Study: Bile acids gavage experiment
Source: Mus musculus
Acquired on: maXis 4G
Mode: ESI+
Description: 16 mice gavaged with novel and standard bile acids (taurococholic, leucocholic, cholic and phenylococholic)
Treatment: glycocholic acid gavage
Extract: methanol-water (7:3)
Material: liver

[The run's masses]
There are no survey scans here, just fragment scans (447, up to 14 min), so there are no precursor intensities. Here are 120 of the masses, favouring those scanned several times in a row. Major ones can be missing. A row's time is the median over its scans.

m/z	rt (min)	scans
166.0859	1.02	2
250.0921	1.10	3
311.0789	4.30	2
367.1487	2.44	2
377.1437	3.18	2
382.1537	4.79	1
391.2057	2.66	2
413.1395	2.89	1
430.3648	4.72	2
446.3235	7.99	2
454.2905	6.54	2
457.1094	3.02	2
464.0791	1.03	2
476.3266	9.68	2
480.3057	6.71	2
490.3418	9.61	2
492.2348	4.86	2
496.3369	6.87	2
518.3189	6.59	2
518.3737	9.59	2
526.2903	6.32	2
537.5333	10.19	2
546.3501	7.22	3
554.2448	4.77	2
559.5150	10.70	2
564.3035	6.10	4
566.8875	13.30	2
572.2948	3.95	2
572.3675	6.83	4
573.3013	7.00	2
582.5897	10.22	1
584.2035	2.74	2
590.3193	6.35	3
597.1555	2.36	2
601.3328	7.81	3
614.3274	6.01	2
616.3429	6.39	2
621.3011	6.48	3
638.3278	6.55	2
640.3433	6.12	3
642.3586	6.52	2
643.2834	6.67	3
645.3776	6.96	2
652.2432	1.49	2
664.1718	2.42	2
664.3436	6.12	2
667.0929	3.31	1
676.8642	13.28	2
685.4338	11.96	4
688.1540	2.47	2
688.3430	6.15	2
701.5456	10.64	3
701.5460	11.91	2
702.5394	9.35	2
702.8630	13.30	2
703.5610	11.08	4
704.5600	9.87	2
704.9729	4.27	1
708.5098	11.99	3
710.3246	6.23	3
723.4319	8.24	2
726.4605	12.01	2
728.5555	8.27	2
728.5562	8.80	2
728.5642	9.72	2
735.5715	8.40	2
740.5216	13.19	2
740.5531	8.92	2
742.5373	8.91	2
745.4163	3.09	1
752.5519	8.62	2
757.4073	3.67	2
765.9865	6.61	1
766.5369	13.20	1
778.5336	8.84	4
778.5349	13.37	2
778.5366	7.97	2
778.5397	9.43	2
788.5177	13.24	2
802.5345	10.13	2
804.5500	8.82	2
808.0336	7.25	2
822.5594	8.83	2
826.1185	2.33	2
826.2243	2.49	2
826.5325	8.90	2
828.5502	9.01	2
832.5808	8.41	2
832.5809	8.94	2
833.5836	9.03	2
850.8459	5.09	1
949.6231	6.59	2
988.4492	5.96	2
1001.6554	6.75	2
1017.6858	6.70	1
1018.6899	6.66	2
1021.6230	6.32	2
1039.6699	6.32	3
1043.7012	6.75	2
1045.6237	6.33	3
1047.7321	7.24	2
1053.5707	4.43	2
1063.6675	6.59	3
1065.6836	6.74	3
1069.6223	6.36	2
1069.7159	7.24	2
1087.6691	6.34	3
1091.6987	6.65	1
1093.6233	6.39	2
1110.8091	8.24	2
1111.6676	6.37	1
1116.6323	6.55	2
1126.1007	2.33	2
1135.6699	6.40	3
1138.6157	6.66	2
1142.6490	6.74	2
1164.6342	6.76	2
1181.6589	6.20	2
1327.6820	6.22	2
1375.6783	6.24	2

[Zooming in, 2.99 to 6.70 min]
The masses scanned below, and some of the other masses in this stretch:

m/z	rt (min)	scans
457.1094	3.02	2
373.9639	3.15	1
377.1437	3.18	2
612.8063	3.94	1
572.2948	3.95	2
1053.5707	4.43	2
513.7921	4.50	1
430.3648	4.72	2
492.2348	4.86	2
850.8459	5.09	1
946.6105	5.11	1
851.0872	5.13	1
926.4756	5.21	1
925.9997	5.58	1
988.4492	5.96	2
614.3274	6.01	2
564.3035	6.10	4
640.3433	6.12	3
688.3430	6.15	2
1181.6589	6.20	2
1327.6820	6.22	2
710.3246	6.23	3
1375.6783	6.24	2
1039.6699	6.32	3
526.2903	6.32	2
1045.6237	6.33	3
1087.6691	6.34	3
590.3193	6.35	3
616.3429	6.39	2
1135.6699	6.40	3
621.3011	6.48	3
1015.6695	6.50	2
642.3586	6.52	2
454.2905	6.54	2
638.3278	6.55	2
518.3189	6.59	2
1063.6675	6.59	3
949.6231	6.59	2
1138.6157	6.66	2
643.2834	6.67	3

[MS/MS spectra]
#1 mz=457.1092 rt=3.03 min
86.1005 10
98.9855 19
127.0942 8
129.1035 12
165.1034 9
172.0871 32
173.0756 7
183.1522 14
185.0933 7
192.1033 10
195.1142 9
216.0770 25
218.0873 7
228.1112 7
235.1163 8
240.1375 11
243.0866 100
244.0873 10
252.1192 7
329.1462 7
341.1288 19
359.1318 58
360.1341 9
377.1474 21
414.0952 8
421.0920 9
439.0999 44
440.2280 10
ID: [M+H]+ of C17H21N4O9P, probably flavin mononucleotide, Cc1cc2nc3c(O)nc(=O)nc-3n(CC(O)C(O)C(O)COP(=O)(O)O)c2cc1C. Confidence 0.79. Likely class: Pteridines and derivatives.
Ranked candidates for C17H21N4O9P [M+H]+: flavin mononucleotide, Cc1cc2nc3c(O)nc(=O)nc-3n(CC(O)C(O)C(O)COP(=O)(O)O)c2cc1C 79% | Cc1ccc2c(nc3c(=O)[nH]c(=O)nc-3n2CC(O)C(O)C(O)COP(=O)(O)O)c1C 6% | Cc1cc2nc3c(=O)[nH]c(=O)nc-3n(CC(O)C(OP(=O)(O)O)C(O)CO)c2cc1C 5% | Cc1cc2nc3c(=O)[nH]c(=O)nc-3n(CC(O)C(O)C(CO)OP(=O)(O)O)c2cc1C 4% | not listed 6%
Annotated peaks: 172.0871: C10H10N3+ | 216.0770: C11H10N3O2+ | 240.1375: C16H18NO+ | 377.1474: C17H21N4O6+ loss of HPO3 | 421.0920: C17H18N4O7P+ loss of 2 H2O | 439.0999: C17H20N4O8P+ loss of H2O

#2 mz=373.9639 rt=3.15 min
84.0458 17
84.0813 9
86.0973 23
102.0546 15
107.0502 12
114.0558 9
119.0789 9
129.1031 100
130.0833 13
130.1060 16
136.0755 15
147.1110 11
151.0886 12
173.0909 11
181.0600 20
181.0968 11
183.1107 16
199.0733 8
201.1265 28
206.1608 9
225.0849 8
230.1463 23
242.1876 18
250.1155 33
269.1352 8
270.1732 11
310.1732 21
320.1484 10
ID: Low-mass fragments fit 129.1031 C6H13N2O+, 114.0558 C5H8NO2+, 102.0546 C4H8NO2+, 84.0813 C5H10N+. Formula: undetermined. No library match.

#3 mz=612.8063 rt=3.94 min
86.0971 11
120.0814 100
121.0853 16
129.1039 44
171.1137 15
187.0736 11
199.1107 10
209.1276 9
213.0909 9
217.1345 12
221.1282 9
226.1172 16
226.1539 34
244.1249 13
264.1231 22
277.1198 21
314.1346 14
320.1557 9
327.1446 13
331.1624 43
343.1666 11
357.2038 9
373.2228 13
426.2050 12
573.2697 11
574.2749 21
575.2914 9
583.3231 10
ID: Low-mass fragments fit 120.0814 C8H10N+, 86.0971 C5H12N+. Formula: undetermined. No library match.

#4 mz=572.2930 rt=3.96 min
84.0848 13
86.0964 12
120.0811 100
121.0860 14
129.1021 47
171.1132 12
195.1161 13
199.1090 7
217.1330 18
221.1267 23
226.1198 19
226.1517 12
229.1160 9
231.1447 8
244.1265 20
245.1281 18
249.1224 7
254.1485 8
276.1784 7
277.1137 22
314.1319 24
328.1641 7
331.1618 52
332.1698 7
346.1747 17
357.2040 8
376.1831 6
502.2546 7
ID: Low-mass fragments fit 171.1132 C8H15N2O2+, 120.0811 C8H10N+, 86.0964 C5H12N+. Formula: undetermined. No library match.

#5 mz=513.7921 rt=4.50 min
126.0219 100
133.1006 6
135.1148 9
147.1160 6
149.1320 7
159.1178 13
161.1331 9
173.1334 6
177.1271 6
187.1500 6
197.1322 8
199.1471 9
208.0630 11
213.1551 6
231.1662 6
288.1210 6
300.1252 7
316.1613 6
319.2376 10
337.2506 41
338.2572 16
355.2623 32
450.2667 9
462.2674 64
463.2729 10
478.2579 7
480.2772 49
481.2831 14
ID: Low-mass fragments fit 173.1334 C13H17+, 161.1331 C12H17+, 149.1320 C11H17+, 133.1006 C10H13+. Formula: undetermined. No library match.

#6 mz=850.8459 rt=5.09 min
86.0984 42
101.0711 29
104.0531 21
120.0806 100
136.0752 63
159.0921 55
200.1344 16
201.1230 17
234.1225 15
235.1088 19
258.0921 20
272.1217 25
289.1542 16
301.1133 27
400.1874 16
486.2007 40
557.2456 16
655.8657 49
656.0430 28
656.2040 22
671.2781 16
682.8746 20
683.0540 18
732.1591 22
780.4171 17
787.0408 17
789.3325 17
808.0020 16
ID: Low-mass fragments fit 159.0921 C10H11N2+, 120.0806 C8H10N+, 101.0711 C4H9N2O+. Formula: undetermined. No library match.

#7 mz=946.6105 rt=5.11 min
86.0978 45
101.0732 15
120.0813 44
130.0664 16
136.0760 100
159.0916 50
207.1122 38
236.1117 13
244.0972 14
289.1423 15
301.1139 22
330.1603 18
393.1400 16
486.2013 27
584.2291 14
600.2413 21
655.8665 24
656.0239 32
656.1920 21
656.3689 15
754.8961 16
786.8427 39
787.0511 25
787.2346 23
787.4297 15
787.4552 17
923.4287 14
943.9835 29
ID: Low-mass fragments fit 159.0916 C10H11N2+, 136.0760 C8H10NO+, 120.0813 C8H10N+. Formula: undetermined. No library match.

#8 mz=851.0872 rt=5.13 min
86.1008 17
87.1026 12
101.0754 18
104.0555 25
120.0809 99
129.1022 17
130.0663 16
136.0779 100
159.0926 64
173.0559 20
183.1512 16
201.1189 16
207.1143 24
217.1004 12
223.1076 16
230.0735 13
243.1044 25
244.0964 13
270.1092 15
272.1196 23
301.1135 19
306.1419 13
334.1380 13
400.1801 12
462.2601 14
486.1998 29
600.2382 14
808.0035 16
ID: Low-mass fragments fit 173.0559 C6H9N2O4+, 129.1022 C6H13N2O+, 120.0809 C8H10N+. Formula: undetermined. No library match.

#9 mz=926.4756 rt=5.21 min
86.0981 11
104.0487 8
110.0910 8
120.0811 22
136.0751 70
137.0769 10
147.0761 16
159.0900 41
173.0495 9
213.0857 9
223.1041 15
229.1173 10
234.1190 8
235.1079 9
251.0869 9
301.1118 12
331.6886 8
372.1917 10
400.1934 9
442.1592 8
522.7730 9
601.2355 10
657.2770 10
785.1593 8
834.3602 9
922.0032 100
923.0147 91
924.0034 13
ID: Low-mass fragments fit 147.0761 C5H11N2O3+, 120.0811 C8H10N+. Formula: undetermined. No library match.

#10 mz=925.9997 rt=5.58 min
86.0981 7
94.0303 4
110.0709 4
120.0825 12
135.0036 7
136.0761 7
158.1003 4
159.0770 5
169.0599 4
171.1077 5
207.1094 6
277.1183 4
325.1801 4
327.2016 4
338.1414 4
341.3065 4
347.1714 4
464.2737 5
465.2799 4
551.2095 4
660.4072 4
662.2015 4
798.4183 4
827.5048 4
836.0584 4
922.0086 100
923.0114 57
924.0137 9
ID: Low-mass fragments fit 159.0770 C6H11N2O3+, 136.0761 C8H10NO+. Formula: undetermined. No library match.

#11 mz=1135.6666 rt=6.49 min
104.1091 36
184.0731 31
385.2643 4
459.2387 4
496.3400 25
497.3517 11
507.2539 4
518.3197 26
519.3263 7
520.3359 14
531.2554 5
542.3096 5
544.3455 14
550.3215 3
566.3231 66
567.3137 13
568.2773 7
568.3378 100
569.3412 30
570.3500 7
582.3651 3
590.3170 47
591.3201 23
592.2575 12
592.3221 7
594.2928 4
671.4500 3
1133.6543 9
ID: Ion formula probably C60H101N2O14P2+. This scan alone may not settle the call. Some main peaks are unassigned, so the spectrum may be mixed.

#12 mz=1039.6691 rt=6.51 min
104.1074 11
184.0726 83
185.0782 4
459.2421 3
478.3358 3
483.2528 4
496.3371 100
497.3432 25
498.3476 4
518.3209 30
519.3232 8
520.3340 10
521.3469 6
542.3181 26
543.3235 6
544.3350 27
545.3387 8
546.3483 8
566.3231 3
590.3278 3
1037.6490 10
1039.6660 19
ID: Probably LPC 18:2, C26H50NO7P, as [2M+H]+. This ion alone may not settle the call. Confidence 0.81.
Annotated peaks: 104.1074: C5H14NO+ | 1039.6660: precursor

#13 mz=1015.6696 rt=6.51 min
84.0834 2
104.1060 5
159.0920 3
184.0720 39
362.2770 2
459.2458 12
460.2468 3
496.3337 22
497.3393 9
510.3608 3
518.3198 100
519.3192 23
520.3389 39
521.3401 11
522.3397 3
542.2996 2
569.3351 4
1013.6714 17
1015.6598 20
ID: Tentatively the lipid LPC 17:1 (C25H50NO7P, [2M+H]+). This ion alone may not settle the call. Confidence 0.59.

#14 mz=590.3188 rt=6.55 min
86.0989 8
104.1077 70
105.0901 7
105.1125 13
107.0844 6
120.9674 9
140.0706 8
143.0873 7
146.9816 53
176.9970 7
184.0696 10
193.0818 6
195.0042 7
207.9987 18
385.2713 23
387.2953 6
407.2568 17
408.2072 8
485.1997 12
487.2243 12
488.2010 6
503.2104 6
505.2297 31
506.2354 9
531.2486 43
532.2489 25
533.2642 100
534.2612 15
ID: Tentatively the lipid LPC 22:6 (C30H50NO7P, [M+Na]+). Confidence 0.64.
Annotated peaks: 104.1077: C5H14NO+ | 105.0901: C5H13O2+ | 140.0706: C7H10NO2+ | 146.9816: C2H5NaO4P+ | 207.9987: C3H8NNaO6P+ | 531.2486: C27H41NaO7P+ loss of C3H9N | 533.2642: C27H43NaO7P+ loss of C3H7N | 534.2612: C26H42NNaO7P+ loss of C4H8

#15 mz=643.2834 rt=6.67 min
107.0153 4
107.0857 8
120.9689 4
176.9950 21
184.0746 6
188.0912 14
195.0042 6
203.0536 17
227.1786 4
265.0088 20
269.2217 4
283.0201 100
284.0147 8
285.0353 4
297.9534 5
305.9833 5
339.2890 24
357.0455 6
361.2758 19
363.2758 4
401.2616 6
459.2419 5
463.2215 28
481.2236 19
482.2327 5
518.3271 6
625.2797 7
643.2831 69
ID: Tentatively the lipid LPI 20:4 (C29H49O12P, [M+Na]+). Confidence 0.56.
Annotated peaks: 107.0857: C8H11+ | 120.9689: C2H2O4P+ | 203.0536: C6H12NaO6+ | 227.1786: C17H23+ | 265.0088: C6H11NaO8P+ | 283.0201: C6H13NaO9P+ | 285.0353: C6H15NaO9P+ | 339.2890: C21H39O3+ | 363.2758: C19H39O6+ | 463.2215: C23H37NaO6P+

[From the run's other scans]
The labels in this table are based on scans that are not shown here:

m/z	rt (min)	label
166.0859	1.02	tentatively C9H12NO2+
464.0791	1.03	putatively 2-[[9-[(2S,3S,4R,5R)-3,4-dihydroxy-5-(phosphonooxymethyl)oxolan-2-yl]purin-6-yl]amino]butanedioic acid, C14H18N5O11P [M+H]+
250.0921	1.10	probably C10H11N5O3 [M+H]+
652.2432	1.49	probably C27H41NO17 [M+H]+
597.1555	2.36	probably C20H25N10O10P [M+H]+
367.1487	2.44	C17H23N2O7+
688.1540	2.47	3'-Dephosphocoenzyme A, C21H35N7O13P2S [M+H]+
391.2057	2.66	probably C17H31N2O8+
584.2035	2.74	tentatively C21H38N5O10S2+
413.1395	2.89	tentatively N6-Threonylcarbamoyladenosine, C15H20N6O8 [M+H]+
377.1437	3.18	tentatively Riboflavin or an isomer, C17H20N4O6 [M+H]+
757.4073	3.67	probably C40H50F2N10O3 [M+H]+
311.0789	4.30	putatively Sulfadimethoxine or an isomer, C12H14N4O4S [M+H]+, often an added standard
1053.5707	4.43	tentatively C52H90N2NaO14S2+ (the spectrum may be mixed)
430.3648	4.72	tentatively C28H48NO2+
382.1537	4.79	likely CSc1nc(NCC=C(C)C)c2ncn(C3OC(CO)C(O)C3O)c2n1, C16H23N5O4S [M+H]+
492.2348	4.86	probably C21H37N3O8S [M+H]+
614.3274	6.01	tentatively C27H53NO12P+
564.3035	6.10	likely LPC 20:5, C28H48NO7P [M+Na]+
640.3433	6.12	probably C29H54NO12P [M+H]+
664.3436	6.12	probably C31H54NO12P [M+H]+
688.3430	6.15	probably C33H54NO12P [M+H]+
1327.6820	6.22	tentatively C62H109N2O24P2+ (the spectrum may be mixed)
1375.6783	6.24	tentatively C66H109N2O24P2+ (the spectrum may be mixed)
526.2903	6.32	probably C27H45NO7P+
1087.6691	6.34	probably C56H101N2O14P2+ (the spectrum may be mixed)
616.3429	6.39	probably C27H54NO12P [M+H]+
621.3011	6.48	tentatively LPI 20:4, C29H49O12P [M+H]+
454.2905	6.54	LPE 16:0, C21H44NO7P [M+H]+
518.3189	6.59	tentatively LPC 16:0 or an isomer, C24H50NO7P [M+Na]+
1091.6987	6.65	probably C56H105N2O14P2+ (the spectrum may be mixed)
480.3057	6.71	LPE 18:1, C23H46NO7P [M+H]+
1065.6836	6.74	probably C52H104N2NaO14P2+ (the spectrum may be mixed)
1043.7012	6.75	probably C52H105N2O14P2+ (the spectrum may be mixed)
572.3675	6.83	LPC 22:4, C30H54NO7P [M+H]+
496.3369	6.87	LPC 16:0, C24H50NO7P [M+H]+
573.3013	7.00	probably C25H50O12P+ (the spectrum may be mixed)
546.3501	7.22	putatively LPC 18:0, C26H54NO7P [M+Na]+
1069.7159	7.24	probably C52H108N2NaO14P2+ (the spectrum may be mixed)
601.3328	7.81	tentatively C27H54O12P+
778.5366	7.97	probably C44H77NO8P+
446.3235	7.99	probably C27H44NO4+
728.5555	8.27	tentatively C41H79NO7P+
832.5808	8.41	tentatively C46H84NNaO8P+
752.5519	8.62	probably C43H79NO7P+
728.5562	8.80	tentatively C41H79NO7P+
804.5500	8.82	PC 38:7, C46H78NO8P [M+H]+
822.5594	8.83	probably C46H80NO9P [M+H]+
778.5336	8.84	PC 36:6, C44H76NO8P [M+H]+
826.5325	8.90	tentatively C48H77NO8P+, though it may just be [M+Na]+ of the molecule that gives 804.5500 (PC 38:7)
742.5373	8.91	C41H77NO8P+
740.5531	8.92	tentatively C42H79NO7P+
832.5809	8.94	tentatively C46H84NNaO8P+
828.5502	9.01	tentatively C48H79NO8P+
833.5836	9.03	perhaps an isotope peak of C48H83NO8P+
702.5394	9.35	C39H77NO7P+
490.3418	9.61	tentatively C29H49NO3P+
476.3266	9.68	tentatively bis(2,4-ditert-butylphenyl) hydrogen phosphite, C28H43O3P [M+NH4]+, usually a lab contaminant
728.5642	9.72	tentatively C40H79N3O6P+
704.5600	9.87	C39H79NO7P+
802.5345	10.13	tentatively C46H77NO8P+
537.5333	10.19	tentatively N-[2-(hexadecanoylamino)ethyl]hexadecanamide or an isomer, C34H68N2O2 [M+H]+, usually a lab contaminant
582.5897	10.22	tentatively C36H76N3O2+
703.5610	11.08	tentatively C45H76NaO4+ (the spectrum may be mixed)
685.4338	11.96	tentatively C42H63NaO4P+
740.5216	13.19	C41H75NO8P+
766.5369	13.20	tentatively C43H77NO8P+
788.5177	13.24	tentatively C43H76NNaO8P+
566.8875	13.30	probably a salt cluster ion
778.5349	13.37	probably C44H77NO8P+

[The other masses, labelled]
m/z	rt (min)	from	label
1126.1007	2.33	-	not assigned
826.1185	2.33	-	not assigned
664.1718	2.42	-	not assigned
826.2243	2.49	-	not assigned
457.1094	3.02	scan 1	likely flavin mononucleotide, C17H21N4O9P [M+H]+
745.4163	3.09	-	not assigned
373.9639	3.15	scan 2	not assigned
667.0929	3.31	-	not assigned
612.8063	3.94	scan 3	not assigned
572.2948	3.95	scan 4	not assigned
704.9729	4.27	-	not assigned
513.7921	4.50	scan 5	not assigned
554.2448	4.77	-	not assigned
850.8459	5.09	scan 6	not assigned
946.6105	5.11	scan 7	not assigned
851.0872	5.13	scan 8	not assigned
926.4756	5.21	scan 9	not assigned
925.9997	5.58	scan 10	not assigned
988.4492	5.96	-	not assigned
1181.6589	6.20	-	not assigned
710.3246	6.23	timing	probably [M+Na]+ of the molecule that gives 688.3430 (C33H54NO12P)
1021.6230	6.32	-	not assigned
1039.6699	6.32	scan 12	likely LPC 18:2, C26H50NO7P [2M+H]+
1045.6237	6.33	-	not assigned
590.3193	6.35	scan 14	tentatively LPC 22:6, C30H50NO7P [M+Na]+
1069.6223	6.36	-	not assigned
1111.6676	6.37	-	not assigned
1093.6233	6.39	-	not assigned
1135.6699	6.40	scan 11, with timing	probably [2M+H]+ of the molecule that gives 590.3193 (tentatively LPC 22:6)
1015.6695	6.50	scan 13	tentatively LPC 17:1, C25H50NO7P [2M+H]+
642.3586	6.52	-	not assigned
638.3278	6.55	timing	probably [M+NH4]+ of the molecule that gives 621.3011 (tentatively LPI 20:4)
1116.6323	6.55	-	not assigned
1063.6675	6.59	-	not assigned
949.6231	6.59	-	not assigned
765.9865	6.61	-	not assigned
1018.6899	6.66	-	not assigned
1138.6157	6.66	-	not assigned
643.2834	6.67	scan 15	tentatively LPI 20:4, C29H49O12P [M+Na]+
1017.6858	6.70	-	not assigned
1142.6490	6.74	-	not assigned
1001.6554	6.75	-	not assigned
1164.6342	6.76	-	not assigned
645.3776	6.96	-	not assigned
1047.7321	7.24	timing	probably [2M+H]+ of the molecule that gives 546.3501 (putatively LPC 18:0)
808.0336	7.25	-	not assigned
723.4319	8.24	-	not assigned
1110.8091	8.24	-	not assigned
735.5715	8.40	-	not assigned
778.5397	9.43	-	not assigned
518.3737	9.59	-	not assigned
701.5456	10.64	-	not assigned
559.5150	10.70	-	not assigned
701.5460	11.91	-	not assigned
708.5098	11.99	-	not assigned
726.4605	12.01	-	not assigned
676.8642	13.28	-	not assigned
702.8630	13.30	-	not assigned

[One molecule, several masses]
- At 6.15 min, 2 masses probably come from one molecule, C33H54NO12P: 688.3430 [M+H]+ and 710.3246 [M+Na]+.
- At 6.35 min, 2 masses probably come from one molecule, tentatively LPC 22:6 (C30H50NO7P): 590.3193 [M+Na]+ and 1135.6699 [2M+H]+.
- At 6.48 min, 2 masses probably come from one molecule, tentatively LPI 20:4 (C29H49O12P): 621.3011 [M+H]+ and 638.3278 [M+NH4]+.
- At 7.22 min, 2 masses probably come from one molecule, putatively LPC 18:0 (C26H54NO7P): 546.3501 [M+Na]+ and 1047.7321 [2M+H]+.